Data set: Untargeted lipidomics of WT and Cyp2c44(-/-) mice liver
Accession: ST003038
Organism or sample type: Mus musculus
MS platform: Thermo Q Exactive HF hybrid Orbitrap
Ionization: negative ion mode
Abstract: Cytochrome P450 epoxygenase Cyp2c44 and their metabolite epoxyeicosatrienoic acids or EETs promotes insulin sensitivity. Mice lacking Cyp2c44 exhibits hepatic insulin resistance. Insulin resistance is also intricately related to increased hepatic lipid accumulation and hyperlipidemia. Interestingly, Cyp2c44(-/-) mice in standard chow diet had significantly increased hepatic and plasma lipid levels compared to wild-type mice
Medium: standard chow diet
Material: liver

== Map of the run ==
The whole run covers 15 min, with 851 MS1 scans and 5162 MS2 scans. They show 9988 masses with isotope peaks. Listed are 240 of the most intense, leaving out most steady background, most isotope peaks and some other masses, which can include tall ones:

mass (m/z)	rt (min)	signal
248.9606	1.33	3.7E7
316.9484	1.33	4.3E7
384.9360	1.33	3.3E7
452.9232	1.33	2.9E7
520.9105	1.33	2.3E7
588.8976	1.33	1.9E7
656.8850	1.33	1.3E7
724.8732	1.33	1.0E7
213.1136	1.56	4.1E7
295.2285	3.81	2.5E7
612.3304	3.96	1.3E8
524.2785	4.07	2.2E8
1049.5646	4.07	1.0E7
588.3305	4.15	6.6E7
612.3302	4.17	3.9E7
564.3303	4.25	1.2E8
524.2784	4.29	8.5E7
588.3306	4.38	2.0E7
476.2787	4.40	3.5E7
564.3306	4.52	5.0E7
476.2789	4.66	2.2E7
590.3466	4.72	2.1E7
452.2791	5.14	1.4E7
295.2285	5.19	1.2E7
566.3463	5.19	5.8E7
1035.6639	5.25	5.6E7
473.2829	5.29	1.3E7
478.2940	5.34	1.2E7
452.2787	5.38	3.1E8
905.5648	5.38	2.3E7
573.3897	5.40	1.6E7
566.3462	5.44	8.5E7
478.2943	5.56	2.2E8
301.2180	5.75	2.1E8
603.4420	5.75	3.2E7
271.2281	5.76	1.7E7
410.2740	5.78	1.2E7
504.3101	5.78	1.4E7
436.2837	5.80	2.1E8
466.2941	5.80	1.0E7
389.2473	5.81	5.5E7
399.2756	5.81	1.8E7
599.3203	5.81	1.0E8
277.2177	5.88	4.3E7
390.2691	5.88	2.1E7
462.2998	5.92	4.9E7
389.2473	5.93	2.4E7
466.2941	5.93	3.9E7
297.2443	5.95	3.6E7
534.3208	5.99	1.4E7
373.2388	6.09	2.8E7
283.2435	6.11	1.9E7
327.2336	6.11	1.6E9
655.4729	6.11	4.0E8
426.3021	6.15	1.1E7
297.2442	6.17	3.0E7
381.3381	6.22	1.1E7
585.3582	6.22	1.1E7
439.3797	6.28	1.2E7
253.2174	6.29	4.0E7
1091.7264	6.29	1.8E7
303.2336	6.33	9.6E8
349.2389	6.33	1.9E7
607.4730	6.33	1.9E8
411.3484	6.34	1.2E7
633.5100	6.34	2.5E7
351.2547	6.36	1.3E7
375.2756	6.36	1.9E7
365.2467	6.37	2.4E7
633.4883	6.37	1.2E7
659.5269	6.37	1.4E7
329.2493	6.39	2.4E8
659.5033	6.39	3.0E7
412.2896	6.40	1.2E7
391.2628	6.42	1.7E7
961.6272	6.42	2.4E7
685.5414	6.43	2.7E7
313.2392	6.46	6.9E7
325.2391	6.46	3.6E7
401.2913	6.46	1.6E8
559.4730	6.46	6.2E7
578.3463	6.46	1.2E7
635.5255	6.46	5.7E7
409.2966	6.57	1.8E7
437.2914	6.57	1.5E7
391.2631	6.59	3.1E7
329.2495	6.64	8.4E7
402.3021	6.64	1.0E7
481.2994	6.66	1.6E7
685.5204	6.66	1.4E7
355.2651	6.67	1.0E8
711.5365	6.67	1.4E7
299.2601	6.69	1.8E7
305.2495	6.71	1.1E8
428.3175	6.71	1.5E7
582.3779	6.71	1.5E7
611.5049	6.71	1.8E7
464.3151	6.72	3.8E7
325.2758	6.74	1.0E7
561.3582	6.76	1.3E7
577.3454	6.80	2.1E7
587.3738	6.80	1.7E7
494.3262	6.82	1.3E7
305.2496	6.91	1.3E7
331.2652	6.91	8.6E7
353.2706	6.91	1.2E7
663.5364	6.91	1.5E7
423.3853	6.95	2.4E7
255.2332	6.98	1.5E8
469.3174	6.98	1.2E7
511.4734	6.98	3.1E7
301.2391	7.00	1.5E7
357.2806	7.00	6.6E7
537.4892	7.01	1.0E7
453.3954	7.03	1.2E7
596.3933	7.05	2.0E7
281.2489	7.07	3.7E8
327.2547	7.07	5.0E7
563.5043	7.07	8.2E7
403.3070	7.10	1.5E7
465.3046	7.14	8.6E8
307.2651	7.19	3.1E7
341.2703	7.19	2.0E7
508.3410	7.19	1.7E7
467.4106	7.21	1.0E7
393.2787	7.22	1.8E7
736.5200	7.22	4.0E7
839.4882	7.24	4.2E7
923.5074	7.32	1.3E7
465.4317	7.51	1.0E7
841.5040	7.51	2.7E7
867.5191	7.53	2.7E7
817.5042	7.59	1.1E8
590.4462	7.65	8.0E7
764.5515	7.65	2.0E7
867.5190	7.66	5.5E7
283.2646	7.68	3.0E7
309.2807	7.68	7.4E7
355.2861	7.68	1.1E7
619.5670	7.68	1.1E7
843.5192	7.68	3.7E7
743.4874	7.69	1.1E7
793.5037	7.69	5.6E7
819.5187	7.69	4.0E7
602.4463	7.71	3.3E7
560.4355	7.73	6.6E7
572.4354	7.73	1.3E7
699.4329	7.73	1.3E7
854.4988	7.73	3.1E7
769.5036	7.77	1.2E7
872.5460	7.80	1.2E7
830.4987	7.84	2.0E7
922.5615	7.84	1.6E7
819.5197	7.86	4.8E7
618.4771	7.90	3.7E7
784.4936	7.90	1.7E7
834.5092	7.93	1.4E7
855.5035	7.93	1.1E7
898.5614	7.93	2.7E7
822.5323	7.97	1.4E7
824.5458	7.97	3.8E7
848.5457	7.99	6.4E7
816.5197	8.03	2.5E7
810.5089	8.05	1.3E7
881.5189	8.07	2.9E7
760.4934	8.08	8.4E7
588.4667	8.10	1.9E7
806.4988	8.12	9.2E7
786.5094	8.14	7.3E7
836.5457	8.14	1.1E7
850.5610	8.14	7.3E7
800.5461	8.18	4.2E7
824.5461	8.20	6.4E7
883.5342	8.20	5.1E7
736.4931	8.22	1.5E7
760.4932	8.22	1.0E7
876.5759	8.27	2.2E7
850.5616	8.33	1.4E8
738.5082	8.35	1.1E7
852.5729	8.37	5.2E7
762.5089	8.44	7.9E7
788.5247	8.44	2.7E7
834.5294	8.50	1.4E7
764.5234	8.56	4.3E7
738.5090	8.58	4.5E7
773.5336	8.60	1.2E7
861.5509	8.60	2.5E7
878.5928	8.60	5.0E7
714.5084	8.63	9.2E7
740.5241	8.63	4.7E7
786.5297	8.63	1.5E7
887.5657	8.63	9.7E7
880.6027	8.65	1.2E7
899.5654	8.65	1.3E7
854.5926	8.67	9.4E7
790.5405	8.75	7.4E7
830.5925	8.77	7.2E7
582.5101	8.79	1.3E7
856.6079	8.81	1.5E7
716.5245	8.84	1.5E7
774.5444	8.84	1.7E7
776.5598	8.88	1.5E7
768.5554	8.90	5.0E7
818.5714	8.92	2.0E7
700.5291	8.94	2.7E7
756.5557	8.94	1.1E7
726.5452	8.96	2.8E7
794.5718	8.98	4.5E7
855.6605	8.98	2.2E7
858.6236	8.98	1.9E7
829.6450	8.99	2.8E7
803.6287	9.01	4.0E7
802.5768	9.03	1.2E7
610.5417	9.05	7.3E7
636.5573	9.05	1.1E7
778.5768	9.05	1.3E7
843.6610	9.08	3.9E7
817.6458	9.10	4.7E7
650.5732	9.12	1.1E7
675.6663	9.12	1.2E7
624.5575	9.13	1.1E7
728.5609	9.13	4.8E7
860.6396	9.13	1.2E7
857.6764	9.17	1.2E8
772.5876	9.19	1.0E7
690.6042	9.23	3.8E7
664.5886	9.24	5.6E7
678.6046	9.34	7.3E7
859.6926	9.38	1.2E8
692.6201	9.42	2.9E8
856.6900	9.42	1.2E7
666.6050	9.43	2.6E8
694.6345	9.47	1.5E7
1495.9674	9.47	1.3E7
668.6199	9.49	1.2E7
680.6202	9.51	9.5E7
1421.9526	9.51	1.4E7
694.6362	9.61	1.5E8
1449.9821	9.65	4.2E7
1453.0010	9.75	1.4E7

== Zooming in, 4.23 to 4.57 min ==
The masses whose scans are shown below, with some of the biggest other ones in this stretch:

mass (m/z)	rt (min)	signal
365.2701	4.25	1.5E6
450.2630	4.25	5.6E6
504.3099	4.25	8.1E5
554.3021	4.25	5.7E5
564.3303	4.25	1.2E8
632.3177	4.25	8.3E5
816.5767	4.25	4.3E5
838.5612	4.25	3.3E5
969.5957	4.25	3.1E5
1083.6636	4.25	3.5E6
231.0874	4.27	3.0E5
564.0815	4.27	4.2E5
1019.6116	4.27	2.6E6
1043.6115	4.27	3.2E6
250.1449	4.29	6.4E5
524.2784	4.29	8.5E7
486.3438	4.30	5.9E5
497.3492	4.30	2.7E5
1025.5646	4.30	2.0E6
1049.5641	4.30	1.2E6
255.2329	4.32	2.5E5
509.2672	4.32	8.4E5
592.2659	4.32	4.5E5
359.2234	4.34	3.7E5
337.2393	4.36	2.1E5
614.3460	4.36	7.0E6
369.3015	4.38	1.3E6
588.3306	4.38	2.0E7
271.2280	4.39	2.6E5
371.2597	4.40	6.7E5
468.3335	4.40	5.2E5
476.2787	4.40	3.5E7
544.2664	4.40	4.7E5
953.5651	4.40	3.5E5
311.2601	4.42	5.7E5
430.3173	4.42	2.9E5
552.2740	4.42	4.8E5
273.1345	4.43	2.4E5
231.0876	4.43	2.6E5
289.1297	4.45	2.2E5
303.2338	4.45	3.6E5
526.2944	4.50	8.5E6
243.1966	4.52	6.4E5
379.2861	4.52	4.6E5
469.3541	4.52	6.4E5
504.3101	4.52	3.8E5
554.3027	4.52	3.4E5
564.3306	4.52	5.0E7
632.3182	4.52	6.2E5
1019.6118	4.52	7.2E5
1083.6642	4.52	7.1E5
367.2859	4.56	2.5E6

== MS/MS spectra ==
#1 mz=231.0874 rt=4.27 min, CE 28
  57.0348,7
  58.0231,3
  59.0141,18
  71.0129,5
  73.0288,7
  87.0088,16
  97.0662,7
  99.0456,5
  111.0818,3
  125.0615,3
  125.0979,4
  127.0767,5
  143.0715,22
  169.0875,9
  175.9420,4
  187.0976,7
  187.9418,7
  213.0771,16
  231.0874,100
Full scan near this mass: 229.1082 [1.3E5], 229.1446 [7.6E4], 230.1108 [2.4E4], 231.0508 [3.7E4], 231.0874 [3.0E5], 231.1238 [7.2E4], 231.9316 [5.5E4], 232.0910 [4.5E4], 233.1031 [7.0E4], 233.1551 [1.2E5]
Composition C10H15O6-; not identified further.
Peak assignments:
- m/z 231.0874 C10H15O6- precursor
- m/z 213.0771 C10H13O5- loss of H2O
- m/z 187.0976 C9H15O4- loss of CO2
- m/z 169.0875 C9H13O3- loss of CH2O3
- m/z 143.0715 C7H11O3- loss of C3H4O3
- m/z 127.0767 C7H11O2- loss of C3H4O4
- m/z 125.0979 C8H13O- loss of C2H2O5
- m/z 125.0615 C7H9O2- loss of C3H6O4
- m/z 111.0818 C7H11O- loss of C3H4O5
- m/z 99.0456 C5H7O2- loss of C5H8O4
- m/z 97.0662 C6H9O- loss of C4H6O5
- m/z 87.0088 C3H3O3- loss of C7H12O3
- m/z 73.0288 C3H5O2- loss of C7H10O4
- m/z 59.0141 C2H3O2- loss of C8H12O4
- m/z 57.0348 C3H5O- loss of C7H10O5

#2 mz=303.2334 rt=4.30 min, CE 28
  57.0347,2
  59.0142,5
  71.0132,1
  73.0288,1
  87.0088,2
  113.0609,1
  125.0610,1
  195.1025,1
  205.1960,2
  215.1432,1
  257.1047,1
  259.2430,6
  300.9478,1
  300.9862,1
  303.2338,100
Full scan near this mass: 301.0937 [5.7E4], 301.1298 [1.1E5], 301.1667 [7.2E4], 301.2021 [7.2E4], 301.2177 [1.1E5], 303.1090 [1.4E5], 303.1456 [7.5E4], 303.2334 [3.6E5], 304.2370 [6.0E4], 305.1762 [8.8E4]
Composition C20H31O2-; not identified further. Possibly formed in the source.
Peak assignments:
- m/z 303.2338 C20H31O2- precursor
- m/z 259.2430 C19H31- loss of CO2
- m/z 205.1960 C15H25- loss of C5H6O2
- m/z 125.0610 C7H9O2- loss of C13H22
- m/z 113.0609 C6H9O2- loss of C14H22
- m/z 73.0288 C3H5O2-
- m/z 71.0132 C3H3O2-
- m/z 59.0142 C2H3O2-
- m/z 57.0347 C3H5O-

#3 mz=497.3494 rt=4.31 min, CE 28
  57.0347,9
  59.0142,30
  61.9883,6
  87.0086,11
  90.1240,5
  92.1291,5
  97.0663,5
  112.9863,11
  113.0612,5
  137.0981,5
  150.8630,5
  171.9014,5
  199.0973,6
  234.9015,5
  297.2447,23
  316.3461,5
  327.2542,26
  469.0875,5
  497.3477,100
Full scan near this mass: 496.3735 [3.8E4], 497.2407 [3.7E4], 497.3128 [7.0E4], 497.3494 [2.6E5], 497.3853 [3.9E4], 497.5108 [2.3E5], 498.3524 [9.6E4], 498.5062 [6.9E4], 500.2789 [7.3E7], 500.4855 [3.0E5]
Best ion formula, uncertain: C28H49O7-. The spectrum may be mixed.
Peak assignments:
- m/z 497.3477 C28H49O7- precursor
- m/z 327.2542 C19H35O4- loss of C9H14O3
- m/z 297.2447 C18H33O3-
- m/z 199.0973 C10H15O4-
- m/z 137.0981 C9H13O-
- m/z 113.0612 C6H9O2-
- m/z 97.0663 C6H9O-
- m/z 87.0086 C3H3O3-
- m/z 59.0142 C2H3O2-
- m/z 57.0347 C3H5O-

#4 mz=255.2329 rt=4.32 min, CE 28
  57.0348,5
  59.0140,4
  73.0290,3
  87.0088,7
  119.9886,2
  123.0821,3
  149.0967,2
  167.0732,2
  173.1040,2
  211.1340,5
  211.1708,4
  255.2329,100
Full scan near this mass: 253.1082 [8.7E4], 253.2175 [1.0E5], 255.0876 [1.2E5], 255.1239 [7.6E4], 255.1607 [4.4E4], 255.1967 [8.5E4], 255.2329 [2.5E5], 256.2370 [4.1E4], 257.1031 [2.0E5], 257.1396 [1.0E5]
Ion C16H31O2-, likely [M-H]- of C16H32O2; structure open. The spectrum may be mixed.

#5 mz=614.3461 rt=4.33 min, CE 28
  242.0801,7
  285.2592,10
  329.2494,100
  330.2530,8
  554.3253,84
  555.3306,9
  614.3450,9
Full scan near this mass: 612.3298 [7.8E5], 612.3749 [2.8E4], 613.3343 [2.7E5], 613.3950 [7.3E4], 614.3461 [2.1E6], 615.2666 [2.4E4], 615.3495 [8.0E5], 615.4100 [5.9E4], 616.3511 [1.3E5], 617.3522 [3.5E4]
Fragments are those of a lysophosphatidylcholine. Mass fits LPC 22:5, C30H52NO7P, as [M+HCOO]-. The chain is known only by its carbons and double bonds.
Peak assignments:
- m/z 614.3450 C31H53NO9P- precursor
- m/z 554.3253 C29H49NO7P- loss of C2H4O2
- m/z 329.2494 C22H33O2-
- m/z 285.2592 C21H33-
- m/z 242.0801 C7H17NO6P-

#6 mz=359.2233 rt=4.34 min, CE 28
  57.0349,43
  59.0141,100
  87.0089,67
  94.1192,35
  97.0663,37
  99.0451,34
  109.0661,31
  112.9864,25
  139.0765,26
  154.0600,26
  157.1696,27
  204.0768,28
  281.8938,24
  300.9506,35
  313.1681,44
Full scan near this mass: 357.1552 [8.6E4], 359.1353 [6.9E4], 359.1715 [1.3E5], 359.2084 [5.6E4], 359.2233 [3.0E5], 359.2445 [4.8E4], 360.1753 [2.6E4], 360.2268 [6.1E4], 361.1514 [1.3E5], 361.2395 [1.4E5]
Composition C22H31O4-; not identified further.
Peak assignments:
- m/z 139.0765 C8H11O2-
- m/z 109.0661 C7H9O-
- m/z 99.0451 C5H7O2-
- m/z 97.0663 C6H9O-
- m/z 87.0089 C3H3O3-
- m/z 59.0141 C2H3O2-
- m/z 57.0349 C3H5O-

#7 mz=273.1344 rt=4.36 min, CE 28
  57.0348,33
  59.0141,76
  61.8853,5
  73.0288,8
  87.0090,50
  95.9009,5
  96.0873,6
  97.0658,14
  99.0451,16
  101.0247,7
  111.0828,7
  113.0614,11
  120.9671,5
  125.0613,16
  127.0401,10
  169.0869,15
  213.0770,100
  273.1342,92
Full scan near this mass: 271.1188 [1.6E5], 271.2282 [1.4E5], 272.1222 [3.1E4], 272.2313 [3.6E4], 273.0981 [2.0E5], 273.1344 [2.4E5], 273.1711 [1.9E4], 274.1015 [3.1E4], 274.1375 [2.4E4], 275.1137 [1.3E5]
Composition C13H21O6-; not identified further.
Peak assignments:
- m/z 273.1342 C13H21O6- precursor
- m/z 213.0770 C10H13O5- loss of C3H8O
- m/z 169.0869 C9H13O3- loss of C4H8O3
- m/z 127.0401 C6H7O3- loss of C7H14O3
- m/z 125.0613 C7H9O2- loss of C6H12O4
- m/z 113.0614 C6H9O2- loss of C7H12O4
- m/z 101.0247 C4H5O3- loss of C9H16O3
- m/z 99.0451 C5H7O2- loss of C8H14O4
- m/z 97.0658 C6H9O- loss of C7H12O5
- m/z 87.0090 C3H3O3- loss of C10H18O3
- m/z 73.0288 C3H5O2-
- m/z 59.0141 C2H3O2-
- m/z 57.0348 C3H5O-

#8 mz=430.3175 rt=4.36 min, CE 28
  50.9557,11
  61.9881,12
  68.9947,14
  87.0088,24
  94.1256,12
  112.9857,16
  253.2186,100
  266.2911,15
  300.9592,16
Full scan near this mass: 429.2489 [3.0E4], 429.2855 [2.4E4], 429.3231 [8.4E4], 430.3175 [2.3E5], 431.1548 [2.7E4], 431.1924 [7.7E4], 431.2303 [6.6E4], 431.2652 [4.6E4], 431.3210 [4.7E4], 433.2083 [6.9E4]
Best ion formula, uncertain: C23H44NO6-.
Peak assignments:
- m/z 253.2186 C16H29O2- loss of C7H15NO4
- m/z 87.0088 C3H3O3-

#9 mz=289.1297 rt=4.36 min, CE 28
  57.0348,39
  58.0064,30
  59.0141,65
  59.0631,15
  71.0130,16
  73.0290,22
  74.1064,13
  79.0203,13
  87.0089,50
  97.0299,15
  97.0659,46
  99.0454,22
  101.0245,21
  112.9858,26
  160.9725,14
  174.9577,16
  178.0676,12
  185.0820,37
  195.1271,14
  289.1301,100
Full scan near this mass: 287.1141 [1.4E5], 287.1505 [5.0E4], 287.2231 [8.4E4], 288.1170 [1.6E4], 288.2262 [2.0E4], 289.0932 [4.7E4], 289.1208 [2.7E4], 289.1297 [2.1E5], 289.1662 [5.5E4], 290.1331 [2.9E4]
Best ion formula, uncertain: C13H21O7-.
Peak assignments:
- m/z 289.1301 C13H21O7- precursor
- m/z 185.0820 C9H13O4- loss of C4H8O3
- m/z 160.9725 C4HO7- loss of C9H20
- m/z 101.0245 C4H5O3- loss of C9H16O4
- m/z 99.0454 C5H7O2- loss of C8H14O5
- m/z 97.0659 C6H9O- loss of C7H12O6
- m/z 97.0299 C5H5O2- loss of C8H16O5
- m/z 87.0089 C3H3O3-
- m/z 73.0290 C3H5O2-
- m/z 59.0141 C2H3O2-
- m/z 57.0348 C3H5O-

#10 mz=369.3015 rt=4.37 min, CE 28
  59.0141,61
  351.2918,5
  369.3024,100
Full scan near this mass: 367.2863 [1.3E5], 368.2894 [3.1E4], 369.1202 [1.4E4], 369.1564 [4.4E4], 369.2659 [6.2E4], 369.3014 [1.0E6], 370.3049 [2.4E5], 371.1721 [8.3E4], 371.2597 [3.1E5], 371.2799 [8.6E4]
Ion C22H41O4-, likely [M-H]- of C22H42O4; structure open.
Peak assignments:
- m/z 369.3024 C22H41O4- precursor
- m/z 351.2918 C22H39O3- loss of H2O
- m/z 59.0141 C2H3O2-
Structure candidates for C22H42O4 [M-H]-, most likely first:
- CCCCC(C)(C)C(O)CCC1CCCC1CCCCC(O)CC(=O)O, p=0.10
- 2-(3,5-dimethyl-5-pentadecyldioxolan-3-yl)acetic acid, CCCCCCCCCCCCCCCC1(C)CC(C)(CC(=O)O)OO1, p=0.04
- other, p=0.86

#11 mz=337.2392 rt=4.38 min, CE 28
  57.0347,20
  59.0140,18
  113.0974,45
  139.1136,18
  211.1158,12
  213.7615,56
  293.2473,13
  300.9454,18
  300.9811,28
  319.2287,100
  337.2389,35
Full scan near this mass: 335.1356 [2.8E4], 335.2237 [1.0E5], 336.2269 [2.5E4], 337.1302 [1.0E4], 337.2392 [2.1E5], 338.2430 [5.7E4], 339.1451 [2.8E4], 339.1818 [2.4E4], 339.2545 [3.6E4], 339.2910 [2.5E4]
Composition C20H33O4-; not identified further.
Peak assignments:
- m/z 337.2389 C20H33O4- precursor
- m/z 319.2287 C20H31O3- loss of H2O
- m/z 139.1136 C9H15O- loss of C11H18O3
- m/z 113.0974 C7H13O-
- m/z 59.0140 C2H3O2-
- m/z 57.0347 C3H5O-

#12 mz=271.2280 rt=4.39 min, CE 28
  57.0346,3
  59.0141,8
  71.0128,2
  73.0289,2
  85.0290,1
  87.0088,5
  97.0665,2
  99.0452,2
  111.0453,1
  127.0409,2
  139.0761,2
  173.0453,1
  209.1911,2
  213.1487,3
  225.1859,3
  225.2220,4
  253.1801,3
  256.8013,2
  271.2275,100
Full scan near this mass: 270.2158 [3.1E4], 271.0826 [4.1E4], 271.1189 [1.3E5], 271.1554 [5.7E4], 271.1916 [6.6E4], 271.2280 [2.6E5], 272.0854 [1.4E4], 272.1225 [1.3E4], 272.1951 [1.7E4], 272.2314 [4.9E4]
Best ion formula, uncertain: C16H31O3-. The spectrum may be mixed.
Peak assignments:
- m/z 271.2275 C16H31O3- precursor
- m/z 225.2220 C15H29O- loss of CH2O2
- m/z 225.1859 C14H25O2- loss of C2H6O
- m/z 209.1911 C14H25O- loss of C2H6O2
- m/z 139.0761 C8H11O2-
- m/z 111.0453 C6H7O2-
- m/z 99.0452 C5H7O2- loss of C11H24O
- m/z 97.0665 C6H9O- loss of C10H22O2
- m/z 87.0088 C3H3O3- loss of C13H28
- m/z 85.0290 C4H5O2- loss of C12H26O
- m/z 73.0289 C3H5O2- loss of C13H26O
- m/z 59.0141 C2H3O2-
- m/z 57.0346 C3H5O-

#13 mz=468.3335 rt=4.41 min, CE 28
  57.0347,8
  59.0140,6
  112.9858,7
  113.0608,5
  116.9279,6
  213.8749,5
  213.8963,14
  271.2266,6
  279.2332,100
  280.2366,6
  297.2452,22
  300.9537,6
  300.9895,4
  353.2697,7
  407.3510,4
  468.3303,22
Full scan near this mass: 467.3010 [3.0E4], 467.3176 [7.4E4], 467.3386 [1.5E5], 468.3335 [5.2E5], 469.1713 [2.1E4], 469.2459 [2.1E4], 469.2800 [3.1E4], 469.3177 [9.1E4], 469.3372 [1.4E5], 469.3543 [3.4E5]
Ranked ion formulas (unconfirmed): C26H46NO6-, score 0.85. Top candidate: [M-H]- of C26H47NO6. Assuming C26H46NO6-: assigned ions: 353.2697 C21H37O4-, 297.2452 C18H33O3-, 279.2332 C18H31O2-, 113.0608 C6H9O2-, 59.0140 C2H3O2-, 57.0347 C3H5O-.

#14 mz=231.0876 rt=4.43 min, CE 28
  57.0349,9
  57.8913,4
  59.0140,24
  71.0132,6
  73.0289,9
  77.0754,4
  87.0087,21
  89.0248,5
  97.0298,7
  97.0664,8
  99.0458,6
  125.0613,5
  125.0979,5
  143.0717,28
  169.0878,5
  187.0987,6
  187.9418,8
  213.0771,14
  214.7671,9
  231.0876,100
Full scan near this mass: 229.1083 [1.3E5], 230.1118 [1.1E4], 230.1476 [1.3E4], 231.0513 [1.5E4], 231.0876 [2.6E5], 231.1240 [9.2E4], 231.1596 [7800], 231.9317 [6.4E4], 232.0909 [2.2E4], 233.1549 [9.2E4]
Composition C10H15O6-; not identified further.
Peak assignments:
- m/z 231.0876 C10H15O6- precursor
- m/z 213.0771 C10H13O5- loss of H2O
- m/z 187.0987 C9H15O4- loss of CO2
- m/z 169.0878 C9H13O3- loss of CH2O3
- m/z 143.0717 C7H11O3- loss of C3H4O3
- m/z 125.0979 C8H13O- loss of C2H2O5
- m/z 125.0613 C7H9O2- loss of C3H6O4
- m/z 99.0458 C5H7O2- loss of C5H8O4
- m/z 97.0664 C6H9O- loss of C4H6O5
- m/z 97.0298 C5H5O2- loss of C5H10O4
- m/z 89.0248 C3H5O3- loss of C7H10O3
- m/z 87.0087 C3H3O3- loss of C7H12O3
- m/z 73.0289 C3H5O2- loss of C7H10O4
- m/z 71.0132 C3H3O2- loss of C7H12O4
- m/z 59.0140 C2H3O2- loss of C8H12O4
- m/z 57.0349 C3H5O- loss of C7H10O5

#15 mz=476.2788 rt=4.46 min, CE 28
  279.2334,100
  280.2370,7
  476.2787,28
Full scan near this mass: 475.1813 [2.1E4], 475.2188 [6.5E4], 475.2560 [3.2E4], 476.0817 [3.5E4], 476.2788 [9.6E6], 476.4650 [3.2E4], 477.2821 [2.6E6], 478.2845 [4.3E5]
lysophosphatidylethanolamine; LPE 18:2; C23H44NO7P; [M-H]-.
Peak assignments:
- m/z 476.2787 C23H43NO7P- precursor
- m/z 279.2334 C18H31O2- loss of C5H12NO5P

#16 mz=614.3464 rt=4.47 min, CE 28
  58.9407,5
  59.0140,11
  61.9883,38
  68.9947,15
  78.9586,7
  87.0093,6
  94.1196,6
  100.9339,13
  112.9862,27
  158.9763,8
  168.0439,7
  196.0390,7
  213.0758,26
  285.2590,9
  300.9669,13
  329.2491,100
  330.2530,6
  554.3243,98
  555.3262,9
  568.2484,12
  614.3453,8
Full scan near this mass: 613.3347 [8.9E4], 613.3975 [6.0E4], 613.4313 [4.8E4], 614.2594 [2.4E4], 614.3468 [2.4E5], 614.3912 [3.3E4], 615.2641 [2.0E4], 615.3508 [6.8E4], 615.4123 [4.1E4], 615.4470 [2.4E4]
Lipid: LPC 22:5 (C30H52NO7P, [M+HCOO]-).
Peak assignments:
- m/z 614.3453 C31H53NO9P- precursor
- m/z 554.3243 C29H49NO7P- loss of C2H4O2
- m/z 329.2491 C22H33O2-
- m/z 285.2590 C21H33-
- m/z 196.0390 C5H11NO5P-
- m/z 168.0439 C4H11NO4P-
- m/z 87.0093 C3H3O3-
- m/z 78.9586 O3P-
- m/z 59.0140 C2H3O2-

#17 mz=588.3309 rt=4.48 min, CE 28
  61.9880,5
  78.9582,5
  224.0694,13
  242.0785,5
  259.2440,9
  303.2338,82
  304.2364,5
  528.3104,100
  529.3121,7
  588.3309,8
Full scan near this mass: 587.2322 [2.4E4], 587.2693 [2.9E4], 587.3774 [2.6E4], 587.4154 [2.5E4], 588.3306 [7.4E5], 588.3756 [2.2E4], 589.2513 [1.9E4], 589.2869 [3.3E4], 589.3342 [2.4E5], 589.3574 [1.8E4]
Level 3: LPC 20:4 | C28H50NO7P | [M+HCOO]-. Double-bond position and branching are not determined.
Peak assignments:
- m/z 588.3309 C29H51NO9P- precursor
- m/z 528.3104 C27H47NO7P- loss of C2H4O2
- m/z 303.2338 C20H31O2-
- m/z 259.2440 C19H31-
- m/z 224.0694 C7H15NO5P-
- m/z 78.9582 O3P-

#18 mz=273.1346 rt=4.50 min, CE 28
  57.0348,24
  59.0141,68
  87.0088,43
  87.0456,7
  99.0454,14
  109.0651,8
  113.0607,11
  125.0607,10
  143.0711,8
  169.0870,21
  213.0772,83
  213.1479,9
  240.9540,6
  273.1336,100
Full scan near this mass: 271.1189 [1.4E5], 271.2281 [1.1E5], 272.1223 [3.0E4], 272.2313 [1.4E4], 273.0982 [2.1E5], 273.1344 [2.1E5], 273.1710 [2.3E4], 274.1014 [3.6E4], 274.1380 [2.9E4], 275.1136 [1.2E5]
Composition C13H21O6-; not identified further.
Peak assignments:
- m/z 273.1336 C13H21O6- precursor
- m/z 213.0772 C10H13O5- loss of C3H8O
- m/z 169.0870 C9H13O3- loss of C4H8O3
- m/z 143.0711 C7H11O3- loss of C6H10O3
- m/z 125.0607 C7H9O2- loss of C6H12O4
- m/z 113.0607 C6H9O2- loss of C7H12O4
- m/z 109.0651 C7H9O- loss of C6H12O5
- m/z 99.0454 C5H7O2- loss of C8H14O4
- m/z 87.0456 C4H7O2- loss of C9H14O4
- m/z 87.0088 C3H3O3- loss of C10H18O3
- m/z 59.0141 C2H3O2-
- m/z 57.0348 C3H5O-

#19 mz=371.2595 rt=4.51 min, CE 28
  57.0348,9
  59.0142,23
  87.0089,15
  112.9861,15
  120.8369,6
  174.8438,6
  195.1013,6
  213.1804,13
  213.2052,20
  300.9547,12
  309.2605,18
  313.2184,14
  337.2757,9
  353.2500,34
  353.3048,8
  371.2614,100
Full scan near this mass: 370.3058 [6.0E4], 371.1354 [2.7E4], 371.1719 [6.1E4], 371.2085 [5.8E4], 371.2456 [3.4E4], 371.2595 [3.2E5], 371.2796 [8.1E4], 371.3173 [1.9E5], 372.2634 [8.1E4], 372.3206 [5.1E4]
Composition C24H35O3-; not identified further.
Peak assignments:
- m/z 371.2614 C24H35O3- precursor
- m/z 353.2500 C24H33O2- loss of H2O
- m/z 313.2184 C21H29O2- loss of C3H6O
- m/z 309.2605 C23H33- loss of CH2O3
- m/z 87.0089 C3H3O3-
- m/z 59.0142 C2H3O2-
- m/z 57.0348 C3H5O-

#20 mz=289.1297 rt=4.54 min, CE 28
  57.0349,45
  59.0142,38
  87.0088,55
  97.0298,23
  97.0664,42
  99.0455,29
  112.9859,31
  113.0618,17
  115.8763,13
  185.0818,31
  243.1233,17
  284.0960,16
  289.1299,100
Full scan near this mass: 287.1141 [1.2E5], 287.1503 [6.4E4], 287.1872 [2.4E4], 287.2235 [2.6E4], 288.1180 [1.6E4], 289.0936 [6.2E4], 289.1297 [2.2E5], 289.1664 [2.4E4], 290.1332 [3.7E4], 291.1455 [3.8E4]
Best ion formula, uncertain: C13H21O7-.
Peak assignments:
- m/z 289.1299 C13H21O7- precursor
- m/z 243.1233 C12H19O5- loss of CH2O2
- m/z 185.0818 C9H13O4- loss of C4H8O3
- m/z 113.0618 C6H9O2- loss of C7H12O5
- m/z 99.0455 C5H7O2- loss of C8H14O5
- m/z 97.0664 C6H9O- loss of C7H12O6
- m/z 97.0298 C5H5O2- loss of C8H16O5
- m/z 87.0088 C3H3O3-
- m/z 59.0142 C2H3O2-
- m/z 57.0349 C3H5O-

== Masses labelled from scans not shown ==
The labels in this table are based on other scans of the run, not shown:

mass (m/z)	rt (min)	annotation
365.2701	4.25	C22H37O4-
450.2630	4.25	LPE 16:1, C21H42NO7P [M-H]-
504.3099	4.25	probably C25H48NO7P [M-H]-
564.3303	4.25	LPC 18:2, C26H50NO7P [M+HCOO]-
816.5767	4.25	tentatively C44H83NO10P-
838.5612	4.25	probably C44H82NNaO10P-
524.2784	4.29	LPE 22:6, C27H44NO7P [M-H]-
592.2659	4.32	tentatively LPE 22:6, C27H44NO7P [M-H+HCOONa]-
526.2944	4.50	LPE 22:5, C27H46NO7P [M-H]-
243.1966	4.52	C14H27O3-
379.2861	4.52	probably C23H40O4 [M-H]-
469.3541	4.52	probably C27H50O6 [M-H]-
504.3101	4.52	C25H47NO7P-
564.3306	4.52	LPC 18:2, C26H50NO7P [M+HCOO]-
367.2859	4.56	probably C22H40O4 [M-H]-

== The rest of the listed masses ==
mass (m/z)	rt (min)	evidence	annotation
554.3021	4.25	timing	probably [M+Cl]- of the molecule that gives 564.3303 (LPC 18:2)
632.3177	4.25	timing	probably [M+HCOO+HCOONa]- of the molecule that gives 564.3303 (LPC 18:2)
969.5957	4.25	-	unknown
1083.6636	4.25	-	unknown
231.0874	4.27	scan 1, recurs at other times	C10H15O6- (perhaps background, or a peak's tail)
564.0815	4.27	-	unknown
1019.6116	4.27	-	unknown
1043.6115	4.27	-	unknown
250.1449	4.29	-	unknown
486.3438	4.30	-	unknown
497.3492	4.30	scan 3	tentatively C28H49O7- (the spectrum may be mixed)
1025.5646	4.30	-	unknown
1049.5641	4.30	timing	probably [2M-H]- of the molecule that gives 524.2784 (LPE 22:6)
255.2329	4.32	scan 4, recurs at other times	probably C16H32O2 [M-H]- (the spectrum may be mixed) (perhaps background, or a peak's tail)
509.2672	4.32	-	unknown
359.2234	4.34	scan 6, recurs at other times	C22H31O4- (perhaps background, or a peak's tail)
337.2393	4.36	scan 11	C20H33O4-
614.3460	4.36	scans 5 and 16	LPC 22:5, C30H52NO7P [M+HCOO]-
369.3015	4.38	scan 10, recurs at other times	probably C22H42O4 [M-H]- (perhaps background, or a peak's tail)
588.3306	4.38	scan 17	LPC 20:4, C28H50NO7P [M+HCOO]-
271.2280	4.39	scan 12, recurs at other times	tentatively C16H31O3- (the spectrum may be mixed) (perhaps background, or a peak's tail)
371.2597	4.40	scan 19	C24H35O3-
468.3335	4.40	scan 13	unknown
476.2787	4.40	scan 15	LPE 18:2, C23H44NO7P [M-H]-
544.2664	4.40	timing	probably [M-H+HCOONa]- of the molecule that gives 476.2787 (LPE 18:2)
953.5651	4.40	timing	probably [2M-H]- of the molecule that gives 476.2787 (LPE 18:2)
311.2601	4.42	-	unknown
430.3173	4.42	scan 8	tentatively C23H44NO6-
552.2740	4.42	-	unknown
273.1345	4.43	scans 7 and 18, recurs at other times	C13H21O6- (perhaps background, or a peak's tail)
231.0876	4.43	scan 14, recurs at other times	C10H15O6- (perhaps background, or a peak's tail)
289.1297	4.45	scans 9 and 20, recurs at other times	tentatively C13H21O7- (perhaps background, or a peak's tail)
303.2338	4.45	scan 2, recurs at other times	C20H31O2- (perhaps background, or a peak's tail)
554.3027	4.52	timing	probably [M+Cl]- of the molecule that gives 564.3306 (LPC 18:2)
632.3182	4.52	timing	probably [M+HCOO+HCOONa]- of the molecule that gives 564.3306 (LPC 18:2)
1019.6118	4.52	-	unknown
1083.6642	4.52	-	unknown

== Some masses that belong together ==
- At 4.25 min, 3 masses probably come from one molecule, LPC 18:2 (C26H50NO7P): 564.3303 [M+HCOO]-, 554.3021 [M+Cl]- and 632.3177 [M+HCOO+HCOONa]-.
- At 4.29 min, 2 masses probably come from one molecule, LPE 22:6 (C27H44NO7P): 524.2784 [M-H]- and 1049.5641 [2M-H]-.
- At 4.40 min, 3 masses probably come from one molecule, LPE 18:2 (C23H44NO7P): 476.2787 [M-H]-, 544.2664 [M-H+HCOONa]- and 953.5651 [2M-H]-.
- At 4.52 min, 3 masses probably come from one molecule, LPC 18:2 (C26H50NO7P): 564.3306 [M+HCOO]-, 554.3027 [M+Cl]- and 632.3182 [M+HCOO+HCOONa]-.